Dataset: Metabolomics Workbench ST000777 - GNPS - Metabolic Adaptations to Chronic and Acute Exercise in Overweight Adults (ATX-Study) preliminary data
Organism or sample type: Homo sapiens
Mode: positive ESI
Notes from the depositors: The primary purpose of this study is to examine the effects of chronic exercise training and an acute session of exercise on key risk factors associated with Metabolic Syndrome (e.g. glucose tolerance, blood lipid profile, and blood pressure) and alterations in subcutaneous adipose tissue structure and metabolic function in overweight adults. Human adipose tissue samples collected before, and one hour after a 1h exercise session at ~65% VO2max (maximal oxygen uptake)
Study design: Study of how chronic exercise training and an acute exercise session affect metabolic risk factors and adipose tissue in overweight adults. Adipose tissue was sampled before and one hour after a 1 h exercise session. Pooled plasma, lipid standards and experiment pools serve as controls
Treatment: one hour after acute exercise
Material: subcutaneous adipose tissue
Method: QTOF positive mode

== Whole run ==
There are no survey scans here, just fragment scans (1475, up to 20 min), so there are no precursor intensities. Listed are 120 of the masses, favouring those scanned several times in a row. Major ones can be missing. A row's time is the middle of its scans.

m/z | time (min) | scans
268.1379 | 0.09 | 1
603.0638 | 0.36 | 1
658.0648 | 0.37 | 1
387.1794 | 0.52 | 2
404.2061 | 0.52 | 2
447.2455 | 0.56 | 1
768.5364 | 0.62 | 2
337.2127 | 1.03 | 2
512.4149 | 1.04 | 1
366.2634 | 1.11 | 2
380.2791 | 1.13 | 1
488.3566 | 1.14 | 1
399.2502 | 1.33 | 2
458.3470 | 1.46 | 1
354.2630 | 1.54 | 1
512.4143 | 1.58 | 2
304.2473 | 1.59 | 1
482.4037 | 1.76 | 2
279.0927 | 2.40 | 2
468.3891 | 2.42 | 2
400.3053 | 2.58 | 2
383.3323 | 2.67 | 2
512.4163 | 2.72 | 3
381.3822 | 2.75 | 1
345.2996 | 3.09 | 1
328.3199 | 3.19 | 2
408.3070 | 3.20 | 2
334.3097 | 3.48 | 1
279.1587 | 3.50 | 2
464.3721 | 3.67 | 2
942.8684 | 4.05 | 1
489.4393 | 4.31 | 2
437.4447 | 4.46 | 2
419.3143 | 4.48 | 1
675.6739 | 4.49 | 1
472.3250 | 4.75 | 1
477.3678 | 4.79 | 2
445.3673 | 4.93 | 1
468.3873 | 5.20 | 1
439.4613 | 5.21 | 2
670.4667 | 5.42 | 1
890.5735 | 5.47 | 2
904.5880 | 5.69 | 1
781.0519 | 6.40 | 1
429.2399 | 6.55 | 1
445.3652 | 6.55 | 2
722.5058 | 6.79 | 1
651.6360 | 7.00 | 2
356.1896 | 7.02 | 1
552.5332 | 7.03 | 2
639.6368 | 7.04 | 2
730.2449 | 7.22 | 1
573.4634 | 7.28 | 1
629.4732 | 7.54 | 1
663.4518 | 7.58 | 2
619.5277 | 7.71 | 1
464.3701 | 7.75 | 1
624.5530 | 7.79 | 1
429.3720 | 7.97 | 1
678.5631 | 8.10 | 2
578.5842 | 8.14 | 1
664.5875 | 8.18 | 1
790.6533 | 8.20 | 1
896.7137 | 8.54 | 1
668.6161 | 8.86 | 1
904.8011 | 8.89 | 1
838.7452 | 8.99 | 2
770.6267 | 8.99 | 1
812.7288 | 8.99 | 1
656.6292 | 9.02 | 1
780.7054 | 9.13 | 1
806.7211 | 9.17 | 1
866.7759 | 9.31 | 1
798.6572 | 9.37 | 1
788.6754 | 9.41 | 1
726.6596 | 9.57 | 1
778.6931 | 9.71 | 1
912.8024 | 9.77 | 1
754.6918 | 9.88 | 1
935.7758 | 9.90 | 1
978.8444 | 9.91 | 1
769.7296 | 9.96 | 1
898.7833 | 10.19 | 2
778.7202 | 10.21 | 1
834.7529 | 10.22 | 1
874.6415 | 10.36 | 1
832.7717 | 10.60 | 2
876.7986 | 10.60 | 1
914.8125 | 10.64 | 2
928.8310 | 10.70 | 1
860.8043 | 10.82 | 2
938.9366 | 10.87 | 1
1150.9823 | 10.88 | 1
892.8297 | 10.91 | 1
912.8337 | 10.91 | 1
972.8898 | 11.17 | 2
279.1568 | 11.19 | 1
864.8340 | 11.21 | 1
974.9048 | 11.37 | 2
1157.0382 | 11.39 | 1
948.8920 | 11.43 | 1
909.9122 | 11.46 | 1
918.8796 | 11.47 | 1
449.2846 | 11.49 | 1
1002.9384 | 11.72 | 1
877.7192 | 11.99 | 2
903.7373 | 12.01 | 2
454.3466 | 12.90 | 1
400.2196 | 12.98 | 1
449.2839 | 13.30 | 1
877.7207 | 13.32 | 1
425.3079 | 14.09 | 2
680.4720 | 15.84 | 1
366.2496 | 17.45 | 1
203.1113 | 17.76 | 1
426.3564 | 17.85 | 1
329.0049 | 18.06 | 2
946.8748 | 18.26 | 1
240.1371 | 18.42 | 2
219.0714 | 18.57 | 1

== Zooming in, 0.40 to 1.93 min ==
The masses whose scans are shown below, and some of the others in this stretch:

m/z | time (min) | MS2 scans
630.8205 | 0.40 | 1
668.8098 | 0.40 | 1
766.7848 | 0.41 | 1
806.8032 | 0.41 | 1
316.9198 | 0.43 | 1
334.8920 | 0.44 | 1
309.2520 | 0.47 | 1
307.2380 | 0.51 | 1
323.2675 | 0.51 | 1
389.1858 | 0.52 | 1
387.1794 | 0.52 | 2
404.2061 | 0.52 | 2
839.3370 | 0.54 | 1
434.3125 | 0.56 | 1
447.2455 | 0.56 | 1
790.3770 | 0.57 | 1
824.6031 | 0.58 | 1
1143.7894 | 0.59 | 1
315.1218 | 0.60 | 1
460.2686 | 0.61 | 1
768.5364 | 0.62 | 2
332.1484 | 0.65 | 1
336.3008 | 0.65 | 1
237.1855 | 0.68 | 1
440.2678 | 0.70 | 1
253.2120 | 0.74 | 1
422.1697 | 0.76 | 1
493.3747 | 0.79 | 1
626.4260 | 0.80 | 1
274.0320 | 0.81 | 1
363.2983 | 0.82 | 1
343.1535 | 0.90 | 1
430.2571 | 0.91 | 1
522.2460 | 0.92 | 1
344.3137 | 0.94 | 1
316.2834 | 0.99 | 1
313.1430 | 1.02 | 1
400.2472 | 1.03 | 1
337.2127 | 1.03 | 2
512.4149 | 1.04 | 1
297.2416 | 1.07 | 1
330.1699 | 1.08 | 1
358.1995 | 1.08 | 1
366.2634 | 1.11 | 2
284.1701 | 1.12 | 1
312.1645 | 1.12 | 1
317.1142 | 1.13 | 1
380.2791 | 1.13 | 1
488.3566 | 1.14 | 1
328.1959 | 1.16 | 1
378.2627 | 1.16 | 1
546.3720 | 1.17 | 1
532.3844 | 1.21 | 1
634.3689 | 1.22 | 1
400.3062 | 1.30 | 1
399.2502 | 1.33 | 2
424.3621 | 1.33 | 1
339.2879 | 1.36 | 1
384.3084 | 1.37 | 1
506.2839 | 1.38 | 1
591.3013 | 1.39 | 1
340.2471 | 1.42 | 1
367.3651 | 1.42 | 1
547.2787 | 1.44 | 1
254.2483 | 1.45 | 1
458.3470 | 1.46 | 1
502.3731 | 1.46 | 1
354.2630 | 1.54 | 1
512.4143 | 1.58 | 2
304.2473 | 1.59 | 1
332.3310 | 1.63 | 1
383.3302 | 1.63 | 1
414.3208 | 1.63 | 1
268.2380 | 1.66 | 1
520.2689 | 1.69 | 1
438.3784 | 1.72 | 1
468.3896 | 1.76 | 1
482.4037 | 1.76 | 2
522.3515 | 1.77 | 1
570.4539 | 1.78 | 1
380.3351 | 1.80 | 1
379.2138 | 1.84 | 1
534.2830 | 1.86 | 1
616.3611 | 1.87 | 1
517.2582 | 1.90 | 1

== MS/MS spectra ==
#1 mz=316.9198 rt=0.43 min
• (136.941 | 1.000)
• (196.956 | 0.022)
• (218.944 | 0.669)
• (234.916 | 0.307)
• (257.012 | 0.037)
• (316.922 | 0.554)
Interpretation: Likely salt cluster ion: C4H9O8PNaK2+. Estimated probability 0.97.

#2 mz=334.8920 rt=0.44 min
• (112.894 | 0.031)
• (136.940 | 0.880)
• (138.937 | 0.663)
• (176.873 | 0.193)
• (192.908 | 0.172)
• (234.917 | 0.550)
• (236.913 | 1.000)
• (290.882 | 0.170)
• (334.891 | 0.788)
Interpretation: Likely inorganic or metal-containing ion. Estimated probability 0.80.

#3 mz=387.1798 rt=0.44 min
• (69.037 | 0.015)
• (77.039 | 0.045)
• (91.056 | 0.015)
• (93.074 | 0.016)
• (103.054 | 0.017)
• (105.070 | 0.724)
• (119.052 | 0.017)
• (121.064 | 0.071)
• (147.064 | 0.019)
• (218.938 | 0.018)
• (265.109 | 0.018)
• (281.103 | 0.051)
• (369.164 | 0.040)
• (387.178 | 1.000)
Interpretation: [M+H]+ of C22H26O6; best candidate, uncertain: Cc1ccc(C2OC3COC(c4ccc(C)cc4)OC3C(C(O)CO)O2)cc1. Estimated probability 0.55.
Ranked candidates for C22H26O6 [M+H]+:
0.55 Cc1ccc(C2OC3COC(c4ccc(C)cc4)OC3C(C(O)CO)O2)cc1
0.04 Cc1ccccc1C1(C)OC2COC(c3ccccc3)OC2C(C(O)CO)O1
0.04 Cc1ccc(C2OCC(C3OC(c4ccc(C)cc4)OC3C(O)CO)O2)cc1
0.03 Cc1cccc(C2OC3COC(c4cccc(C)c4)OC3C(C(O)CO)O2)c1
0.34 none of these

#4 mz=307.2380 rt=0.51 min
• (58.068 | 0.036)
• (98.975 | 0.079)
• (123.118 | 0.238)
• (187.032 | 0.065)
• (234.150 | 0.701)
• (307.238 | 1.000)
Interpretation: Best ion formula, uncertain: C18H31N2O2+. This scan alone may not settle the call. Estimated probability 0.84.
Ranked candidates for C18H30N2O2 [M+H]+:
0.16 CC1CCC2C(=O)N(C3CC(C)(C)NC(C)(C)C3)C(=O)C2C1
0.05 CC1CCCc2c1c(O)n(C1CC(C)(C)NC(C)(C)C1)c2O
0.79 none of these

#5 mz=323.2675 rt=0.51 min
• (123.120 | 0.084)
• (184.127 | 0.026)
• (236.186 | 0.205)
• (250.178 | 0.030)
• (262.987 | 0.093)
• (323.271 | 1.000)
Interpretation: Best ion formula, uncertain: C19H35N2O2+. This scan alone may not settle the call.

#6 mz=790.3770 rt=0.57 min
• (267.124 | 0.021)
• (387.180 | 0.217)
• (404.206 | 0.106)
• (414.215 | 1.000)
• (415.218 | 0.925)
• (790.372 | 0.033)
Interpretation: Appears at about the same time as scan 3, and together they fit one molecule, C22H26O6, as [M+H]+ there and [2M+NH4]+ here. That would make the ion C44H56NO12+.

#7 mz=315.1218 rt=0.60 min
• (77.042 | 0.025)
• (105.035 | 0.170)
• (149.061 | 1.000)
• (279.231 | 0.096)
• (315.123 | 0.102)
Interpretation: Composition C18H19O5+; not identified further. This ion alone may not settle the call.

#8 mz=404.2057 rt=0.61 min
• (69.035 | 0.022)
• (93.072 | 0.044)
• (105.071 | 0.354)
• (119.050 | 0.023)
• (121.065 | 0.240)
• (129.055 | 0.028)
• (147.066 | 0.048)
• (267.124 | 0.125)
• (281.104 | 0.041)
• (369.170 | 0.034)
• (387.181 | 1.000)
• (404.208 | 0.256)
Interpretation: Comes out with scan 3, and together they fit one molecule, C22H26O6, as [M+H]+ there and [M+NH4]+ here. The ion is then C22H30NO6+.
Ranked candidates for C22H26O6 [M+NH4]+:
0.47 Cc1ccc(C2OC3COC(c4ccc(C)cc4)OC3C(C(O)CO)O2)cc1
0.06 Cc1cccc(C2OC3COC(c4cccc(C)c4)OC3C(C(O)CO)O2)c1
0.05 Cc1ccccc1C1OC2COC(c3ccccc3C)OC2C(C(O)CO)O1
0.04 Cc1ccc(C2OCC(C3OC(c4ccc(C)cc4)OC3C(O)CO)O2)cc1
0.38 none of these

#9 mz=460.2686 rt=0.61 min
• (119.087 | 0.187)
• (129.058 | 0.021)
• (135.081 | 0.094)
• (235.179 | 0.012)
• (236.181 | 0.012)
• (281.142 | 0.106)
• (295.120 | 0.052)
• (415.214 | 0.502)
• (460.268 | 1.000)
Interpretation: Losses from the precursor: C2H7N to 415.214. Best ion formula, uncertain: C26H38NO6+. Estimated probability 0.59.

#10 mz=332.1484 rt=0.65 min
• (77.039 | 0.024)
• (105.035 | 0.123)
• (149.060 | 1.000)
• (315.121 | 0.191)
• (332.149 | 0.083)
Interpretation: Likely Diethylene glycol dibenzoate, O=C(OCCOCCOC(=O)c1ccccc1)c1ccccc1 (C18H18O5, [M+NH4]+). Estimated probability 0.87. Likely class: Benzene and substituted derivatives.
Ranked candidates for C18H18O5 [M+NH4]+:
0.87 Diethylene glycol dibenzoate, O=C(OCCOCCOC(=O)c1ccccc1)c1ccccc1
0.13 none of these

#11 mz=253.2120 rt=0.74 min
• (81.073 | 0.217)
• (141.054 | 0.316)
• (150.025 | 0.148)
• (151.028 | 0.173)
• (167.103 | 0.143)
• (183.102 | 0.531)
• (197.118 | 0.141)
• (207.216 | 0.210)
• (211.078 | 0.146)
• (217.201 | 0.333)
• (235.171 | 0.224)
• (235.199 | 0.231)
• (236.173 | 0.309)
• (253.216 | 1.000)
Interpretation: Formula: undetermined. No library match.

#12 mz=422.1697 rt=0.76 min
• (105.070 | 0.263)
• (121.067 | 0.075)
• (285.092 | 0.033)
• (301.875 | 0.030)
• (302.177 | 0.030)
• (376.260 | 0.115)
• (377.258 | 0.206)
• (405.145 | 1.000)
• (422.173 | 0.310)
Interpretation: Losses from the precursor: NH3 to 405.145. Low-mass fragments fit 105.070 C8H9+. Formula candidates: C20H25FN3O6+ 0.56. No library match.

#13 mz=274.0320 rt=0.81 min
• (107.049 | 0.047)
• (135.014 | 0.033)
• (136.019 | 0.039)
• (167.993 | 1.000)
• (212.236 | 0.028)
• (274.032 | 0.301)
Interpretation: Formula candidates: C11H9NNaO6+ 0.09. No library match.

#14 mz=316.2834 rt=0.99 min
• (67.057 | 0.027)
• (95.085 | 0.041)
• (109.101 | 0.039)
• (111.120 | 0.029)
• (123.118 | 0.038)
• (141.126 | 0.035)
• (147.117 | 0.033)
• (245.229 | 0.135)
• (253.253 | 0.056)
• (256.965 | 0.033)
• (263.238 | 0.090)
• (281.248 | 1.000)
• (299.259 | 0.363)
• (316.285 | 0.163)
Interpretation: Composition C18H38NO3+; not identified further. Estimated probability 1.00. Likely class: Fatty Acyls.

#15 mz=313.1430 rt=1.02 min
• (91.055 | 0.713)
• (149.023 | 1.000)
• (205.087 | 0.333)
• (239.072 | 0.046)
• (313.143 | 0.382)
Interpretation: Likely Benzyl butyl phthalate, CCCCOC(=O)c1ccccc1C(=O)OCc1ccccc1 or a close isomer (C19H20O4, [M+H]+). Estimated probability 0.81. Likely class: Benzene and substituted derivatives.
Ranked candidates for C19H20O4 [M+H]+:
0.45 Benzyl butyl phthalate, CCCCOC(=O)c1ccccc1C(=O)OCc1ccccc1
0.55 none of these

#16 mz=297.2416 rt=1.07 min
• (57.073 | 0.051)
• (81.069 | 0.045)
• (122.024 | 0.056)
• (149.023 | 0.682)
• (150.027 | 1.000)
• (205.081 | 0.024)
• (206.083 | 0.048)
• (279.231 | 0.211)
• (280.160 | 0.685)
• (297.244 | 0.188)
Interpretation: Losses from the precursor: H2O to 279.231. Best ion formula, uncertain: C18H33O3+. The call may need more than this one scan. Some main peaks are unassigned, so the spectrum may be mixed.

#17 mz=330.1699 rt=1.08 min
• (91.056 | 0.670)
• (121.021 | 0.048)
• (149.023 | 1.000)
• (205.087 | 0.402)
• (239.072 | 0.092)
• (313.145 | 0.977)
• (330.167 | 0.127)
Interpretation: Elutes with scan 15, and together they fit one molecule, C19H20O4, as [M+H]+ there and [M+NH4]+ here. Benzyl butyl phthalate, CCCCOC(=O)c1ccccc1C(=O)OCc1ccccc1 or a close isomer (C19H20O4, [M+NH4]+). Estimated probability 0.99. Likely class: Benzene and substituted derivatives.

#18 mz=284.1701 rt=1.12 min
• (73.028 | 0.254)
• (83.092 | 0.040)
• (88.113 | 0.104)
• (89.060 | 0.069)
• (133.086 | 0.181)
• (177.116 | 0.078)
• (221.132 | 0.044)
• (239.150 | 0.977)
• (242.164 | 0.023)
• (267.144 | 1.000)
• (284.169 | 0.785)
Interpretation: C11H26NO7+; most likely C11H22O7 as [M+NH4]+. No structure assigned. Estimated probability 0.94.
Ranked candidates for C11H22O7 [M+NH4]+:
0.22 O=COCCOCCOCCOCCOCCO (in silico)
0.78 none of these

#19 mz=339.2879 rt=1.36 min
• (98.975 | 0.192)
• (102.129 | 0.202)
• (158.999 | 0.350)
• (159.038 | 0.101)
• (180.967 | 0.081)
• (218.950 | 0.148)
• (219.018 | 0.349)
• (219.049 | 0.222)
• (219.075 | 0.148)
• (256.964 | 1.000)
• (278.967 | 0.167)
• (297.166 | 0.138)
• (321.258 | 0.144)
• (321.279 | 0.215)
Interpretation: Losses from the precursor: H2O to 321.279. Low-mass fragments fit 102.129 C6H16N+. Formula: undetermined. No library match.

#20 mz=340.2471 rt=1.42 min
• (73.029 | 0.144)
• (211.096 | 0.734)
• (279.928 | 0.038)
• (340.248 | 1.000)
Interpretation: Composition C19H34NO4+; not identified further. Estimated probability 0.91.

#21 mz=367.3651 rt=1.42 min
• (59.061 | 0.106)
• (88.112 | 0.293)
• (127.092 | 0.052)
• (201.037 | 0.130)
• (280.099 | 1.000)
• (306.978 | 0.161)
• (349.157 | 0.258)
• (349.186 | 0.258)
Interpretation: Low-mass fragments fit 88.112 C5H14N+, 59.061 C2H7N2+. Formula: undetermined. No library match.

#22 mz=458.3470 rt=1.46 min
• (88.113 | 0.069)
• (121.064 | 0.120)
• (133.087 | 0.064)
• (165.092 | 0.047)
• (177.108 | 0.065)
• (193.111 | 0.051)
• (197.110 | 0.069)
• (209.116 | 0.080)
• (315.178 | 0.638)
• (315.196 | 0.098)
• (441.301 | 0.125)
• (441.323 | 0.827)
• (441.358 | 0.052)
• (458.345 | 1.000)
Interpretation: C25H48NO6+; most likely C25H44O6 as [M+NH4]+. No structure assigned. Estimated probability 0.95. Likely class: Benzene and substituted derivatives.
Ranked candidates for C25H44O6 [M+NH4]+:
0.50 CCCCCCC(C)(C)c1ccc(OCCOCCOCCOCCOCCO)cc1
0.06 CCCCCCCCCc1ccc(OCCOCCOCCOCCOCCO)cc1
0.04 CCC(C)CCC(CC)c1ccc(OCCOCCOCCOCCOCCO)cc1
0.04 CCCCCC(C)(CC)c1ccc(OCCOCCOCCOCCOCCO)cc1
0.36 none of these

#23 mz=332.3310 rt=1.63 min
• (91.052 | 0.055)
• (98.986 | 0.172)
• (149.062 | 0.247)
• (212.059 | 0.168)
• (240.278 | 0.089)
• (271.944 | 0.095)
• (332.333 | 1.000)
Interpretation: Best ion formula, uncertain: C23H42N+. This scan alone may not settle the call.

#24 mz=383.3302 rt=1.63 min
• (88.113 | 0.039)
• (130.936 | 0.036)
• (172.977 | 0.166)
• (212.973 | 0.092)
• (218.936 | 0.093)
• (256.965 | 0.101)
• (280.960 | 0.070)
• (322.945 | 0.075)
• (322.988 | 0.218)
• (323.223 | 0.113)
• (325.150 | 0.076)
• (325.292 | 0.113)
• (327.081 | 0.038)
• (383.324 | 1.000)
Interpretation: Low-mass fragments fit 88.113 C5H14N+. Formula: undetermined. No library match.

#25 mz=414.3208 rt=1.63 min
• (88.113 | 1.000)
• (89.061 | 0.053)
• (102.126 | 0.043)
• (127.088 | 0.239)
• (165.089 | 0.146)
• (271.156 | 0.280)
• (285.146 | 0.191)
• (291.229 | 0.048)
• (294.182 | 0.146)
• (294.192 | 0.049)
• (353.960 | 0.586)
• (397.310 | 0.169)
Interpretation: Best ion formula, uncertain: C23H44NO5+. This scan alone may not settle the call.

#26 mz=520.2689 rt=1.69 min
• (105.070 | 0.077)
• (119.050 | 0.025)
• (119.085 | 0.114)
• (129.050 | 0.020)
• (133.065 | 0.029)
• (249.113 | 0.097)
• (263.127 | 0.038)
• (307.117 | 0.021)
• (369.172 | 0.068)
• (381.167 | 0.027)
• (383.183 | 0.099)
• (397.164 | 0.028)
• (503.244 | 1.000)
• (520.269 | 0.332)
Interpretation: Losses from the precursor: NH3 to 503.244. Best ion formula, uncertain: C31H38NO6+. Estimated probability 0.58.

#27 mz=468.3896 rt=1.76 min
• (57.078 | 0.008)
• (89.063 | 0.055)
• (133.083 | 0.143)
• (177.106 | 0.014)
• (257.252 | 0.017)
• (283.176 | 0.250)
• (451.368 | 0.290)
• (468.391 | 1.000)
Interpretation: Best ion formula, uncertain: C24H54NO7+. This scan alone may not settle the call.

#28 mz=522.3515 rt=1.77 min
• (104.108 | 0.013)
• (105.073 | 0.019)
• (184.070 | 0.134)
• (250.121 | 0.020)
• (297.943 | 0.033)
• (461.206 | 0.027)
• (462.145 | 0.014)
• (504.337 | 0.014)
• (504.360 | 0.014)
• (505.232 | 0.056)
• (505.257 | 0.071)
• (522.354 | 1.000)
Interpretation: Best ion formula, uncertain: C26H53NO7P+.

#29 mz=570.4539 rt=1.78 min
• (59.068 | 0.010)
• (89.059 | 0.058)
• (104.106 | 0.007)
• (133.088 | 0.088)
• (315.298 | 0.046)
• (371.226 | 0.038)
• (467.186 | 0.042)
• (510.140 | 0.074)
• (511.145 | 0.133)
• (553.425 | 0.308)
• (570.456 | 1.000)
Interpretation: Best ion formula, uncertain: C29H64NO9+. This scan alone may not settle the call.

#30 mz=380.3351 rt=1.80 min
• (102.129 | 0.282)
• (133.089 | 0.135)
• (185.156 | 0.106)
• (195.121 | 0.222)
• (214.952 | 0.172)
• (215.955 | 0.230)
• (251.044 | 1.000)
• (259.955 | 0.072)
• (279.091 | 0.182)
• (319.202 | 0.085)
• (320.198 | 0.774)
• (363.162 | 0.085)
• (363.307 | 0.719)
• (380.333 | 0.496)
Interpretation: Best ion formula, uncertain: C20H46NO5+. This scan alone may not settle the call. Some main peaks are unassigned, so the spectrum may be mixed.

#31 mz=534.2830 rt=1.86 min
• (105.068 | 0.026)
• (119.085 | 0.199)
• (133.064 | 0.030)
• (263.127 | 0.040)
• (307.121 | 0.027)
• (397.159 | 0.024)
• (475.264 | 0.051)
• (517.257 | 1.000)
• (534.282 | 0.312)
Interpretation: Losses from the precursor: NH3 to 517.257. Low-mass fragments fit 119.085 C9H11+. Formula: undetermined. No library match.

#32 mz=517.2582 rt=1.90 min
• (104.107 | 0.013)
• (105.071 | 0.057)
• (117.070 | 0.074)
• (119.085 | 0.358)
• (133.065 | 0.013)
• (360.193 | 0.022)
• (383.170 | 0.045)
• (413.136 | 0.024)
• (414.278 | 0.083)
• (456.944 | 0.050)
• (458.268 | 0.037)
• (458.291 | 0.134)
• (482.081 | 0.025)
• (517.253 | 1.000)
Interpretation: Low-mass fragments fit 119.085 C9H11+, 117.070 C9H9+. Formula: undetermined. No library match.

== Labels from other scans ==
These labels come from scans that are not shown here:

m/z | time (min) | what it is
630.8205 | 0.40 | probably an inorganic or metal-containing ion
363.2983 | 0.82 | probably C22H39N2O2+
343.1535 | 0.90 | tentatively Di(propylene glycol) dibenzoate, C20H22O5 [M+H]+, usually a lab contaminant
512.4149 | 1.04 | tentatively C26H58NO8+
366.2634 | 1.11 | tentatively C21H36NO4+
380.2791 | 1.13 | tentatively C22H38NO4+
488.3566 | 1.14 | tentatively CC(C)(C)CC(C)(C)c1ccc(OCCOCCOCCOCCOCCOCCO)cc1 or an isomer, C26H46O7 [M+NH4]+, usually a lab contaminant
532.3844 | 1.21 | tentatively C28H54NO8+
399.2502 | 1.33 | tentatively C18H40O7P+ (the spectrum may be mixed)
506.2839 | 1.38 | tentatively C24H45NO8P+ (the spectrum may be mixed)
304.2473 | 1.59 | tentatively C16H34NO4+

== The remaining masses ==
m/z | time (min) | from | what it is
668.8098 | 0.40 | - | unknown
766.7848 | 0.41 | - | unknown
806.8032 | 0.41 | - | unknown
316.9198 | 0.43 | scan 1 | probably a salt cluster ion
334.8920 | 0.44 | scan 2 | probably an inorganic or metal-containing ion
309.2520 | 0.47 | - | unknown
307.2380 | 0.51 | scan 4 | tentatively C18H31N2O2+
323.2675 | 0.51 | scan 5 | tentatively C19H35N2O2+
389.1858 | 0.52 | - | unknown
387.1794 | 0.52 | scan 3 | tentatively Cc1ccc(C2OC3COC(c4ccc(C)cc4)OC3C(C(O)CO)O2)cc1, C22H26O6 [M+H]+
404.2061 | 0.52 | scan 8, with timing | probably [M+NH4]+ of the molecule that gives 387.1794 (C22H26O6)
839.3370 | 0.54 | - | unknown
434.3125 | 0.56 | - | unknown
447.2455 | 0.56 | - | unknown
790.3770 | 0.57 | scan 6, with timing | probably [2M+NH4]+ of the molecule that gives 387.1794 (C22H26O6)
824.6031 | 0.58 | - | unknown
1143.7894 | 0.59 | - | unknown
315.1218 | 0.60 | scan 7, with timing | probably [M+H]+ of the molecule that gives 332.1484 (likely Diethylene glycol dibenzoate), usually a lab contaminant
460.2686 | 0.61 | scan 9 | tentatively C26H38NO6+
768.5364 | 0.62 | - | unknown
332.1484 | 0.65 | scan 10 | likely Diethylene glycol dibenzoate, C18H18O5 [M+NH4]+, usually a lab contaminant
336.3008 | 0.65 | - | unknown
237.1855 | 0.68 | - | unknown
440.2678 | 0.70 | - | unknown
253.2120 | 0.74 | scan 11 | unknown
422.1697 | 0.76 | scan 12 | unknown
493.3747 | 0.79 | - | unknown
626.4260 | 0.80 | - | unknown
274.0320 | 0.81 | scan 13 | unknown
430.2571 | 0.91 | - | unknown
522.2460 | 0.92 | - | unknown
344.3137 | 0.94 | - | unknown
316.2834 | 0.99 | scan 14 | C18H38NO3+
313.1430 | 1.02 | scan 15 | likely Benzyl butyl phthalate or an isomer, C19H20O4 [M+H]+, usually a lab contaminant
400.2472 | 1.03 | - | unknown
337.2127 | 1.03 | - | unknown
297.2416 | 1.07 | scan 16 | tentatively C18H33O3+ (the spectrum may be mixed)
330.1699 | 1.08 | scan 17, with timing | probably [M+NH4]+ of the molecule that gives 313.1430 (likely Benzyl butyl phthalate or an isomer), usually a lab contaminant
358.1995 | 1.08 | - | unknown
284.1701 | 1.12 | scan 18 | probably C11H22O7 [M+NH4]+
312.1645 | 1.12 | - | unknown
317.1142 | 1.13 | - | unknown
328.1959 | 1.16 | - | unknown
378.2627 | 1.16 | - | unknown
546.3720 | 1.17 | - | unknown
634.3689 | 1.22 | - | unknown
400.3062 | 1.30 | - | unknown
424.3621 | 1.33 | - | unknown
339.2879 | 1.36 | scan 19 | unknown
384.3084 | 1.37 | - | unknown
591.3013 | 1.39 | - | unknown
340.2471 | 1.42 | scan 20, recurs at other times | C19H34NO4+ (perhaps background, or a peak's tail)
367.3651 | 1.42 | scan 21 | unknown
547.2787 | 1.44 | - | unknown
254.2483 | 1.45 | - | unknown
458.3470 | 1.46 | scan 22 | probably C25H44O6 [M+NH4]+, in a PEG-type series, so probably a contaminant
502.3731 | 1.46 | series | probably an ethoxylated polymer, in a series 44.026 Da apart in neutral mass
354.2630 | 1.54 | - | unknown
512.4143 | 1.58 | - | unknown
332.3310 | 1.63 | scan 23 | tentatively C23H42N+
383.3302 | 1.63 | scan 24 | unknown
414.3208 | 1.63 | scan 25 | tentatively C23H44NO5+, in a PEG-type series, so probably a contaminant
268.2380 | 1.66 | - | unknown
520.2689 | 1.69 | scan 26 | tentatively C31H38NO6+
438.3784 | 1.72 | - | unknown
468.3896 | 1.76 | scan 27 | tentatively C24H54NO7+
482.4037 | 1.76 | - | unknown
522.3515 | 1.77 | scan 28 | tentatively C26H53NO7P+
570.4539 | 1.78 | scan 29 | tentatively C29H64NO9+
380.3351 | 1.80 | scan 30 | tentatively C20H46NO5+ (the spectrum may be mixed)
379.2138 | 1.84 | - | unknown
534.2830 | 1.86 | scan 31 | unknown
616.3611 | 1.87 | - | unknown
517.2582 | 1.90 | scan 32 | unknown

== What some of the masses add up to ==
- At 0.52 min, 3 masses probably come from one molecule, tentatively Cc1ccc(C2OC3COC(c4ccc(C)cc4)OC3C(C(O)CO)O2)cc1 (C22H26O6): 387.1794 [M+H]+, 404.2061 [M+NH4]+ and 790.3770 [2M+NH4]+.
- At 0.65 min, 2 masses probably come from one molecule, likely Diethylene glycol dibenzoate (C18H18O5), usually a lab contaminant: 332.1484 [M+NH4]+ and 315.1218 [M+H]+.
- At 1.02 min, 2 masses probably come from one molecule, likely Benzyl butyl phthalate or an isomer (C19H20O4), usually a lab contaminant: 313.1430 [M+H]+ and 330.1699 [M+NH4]+.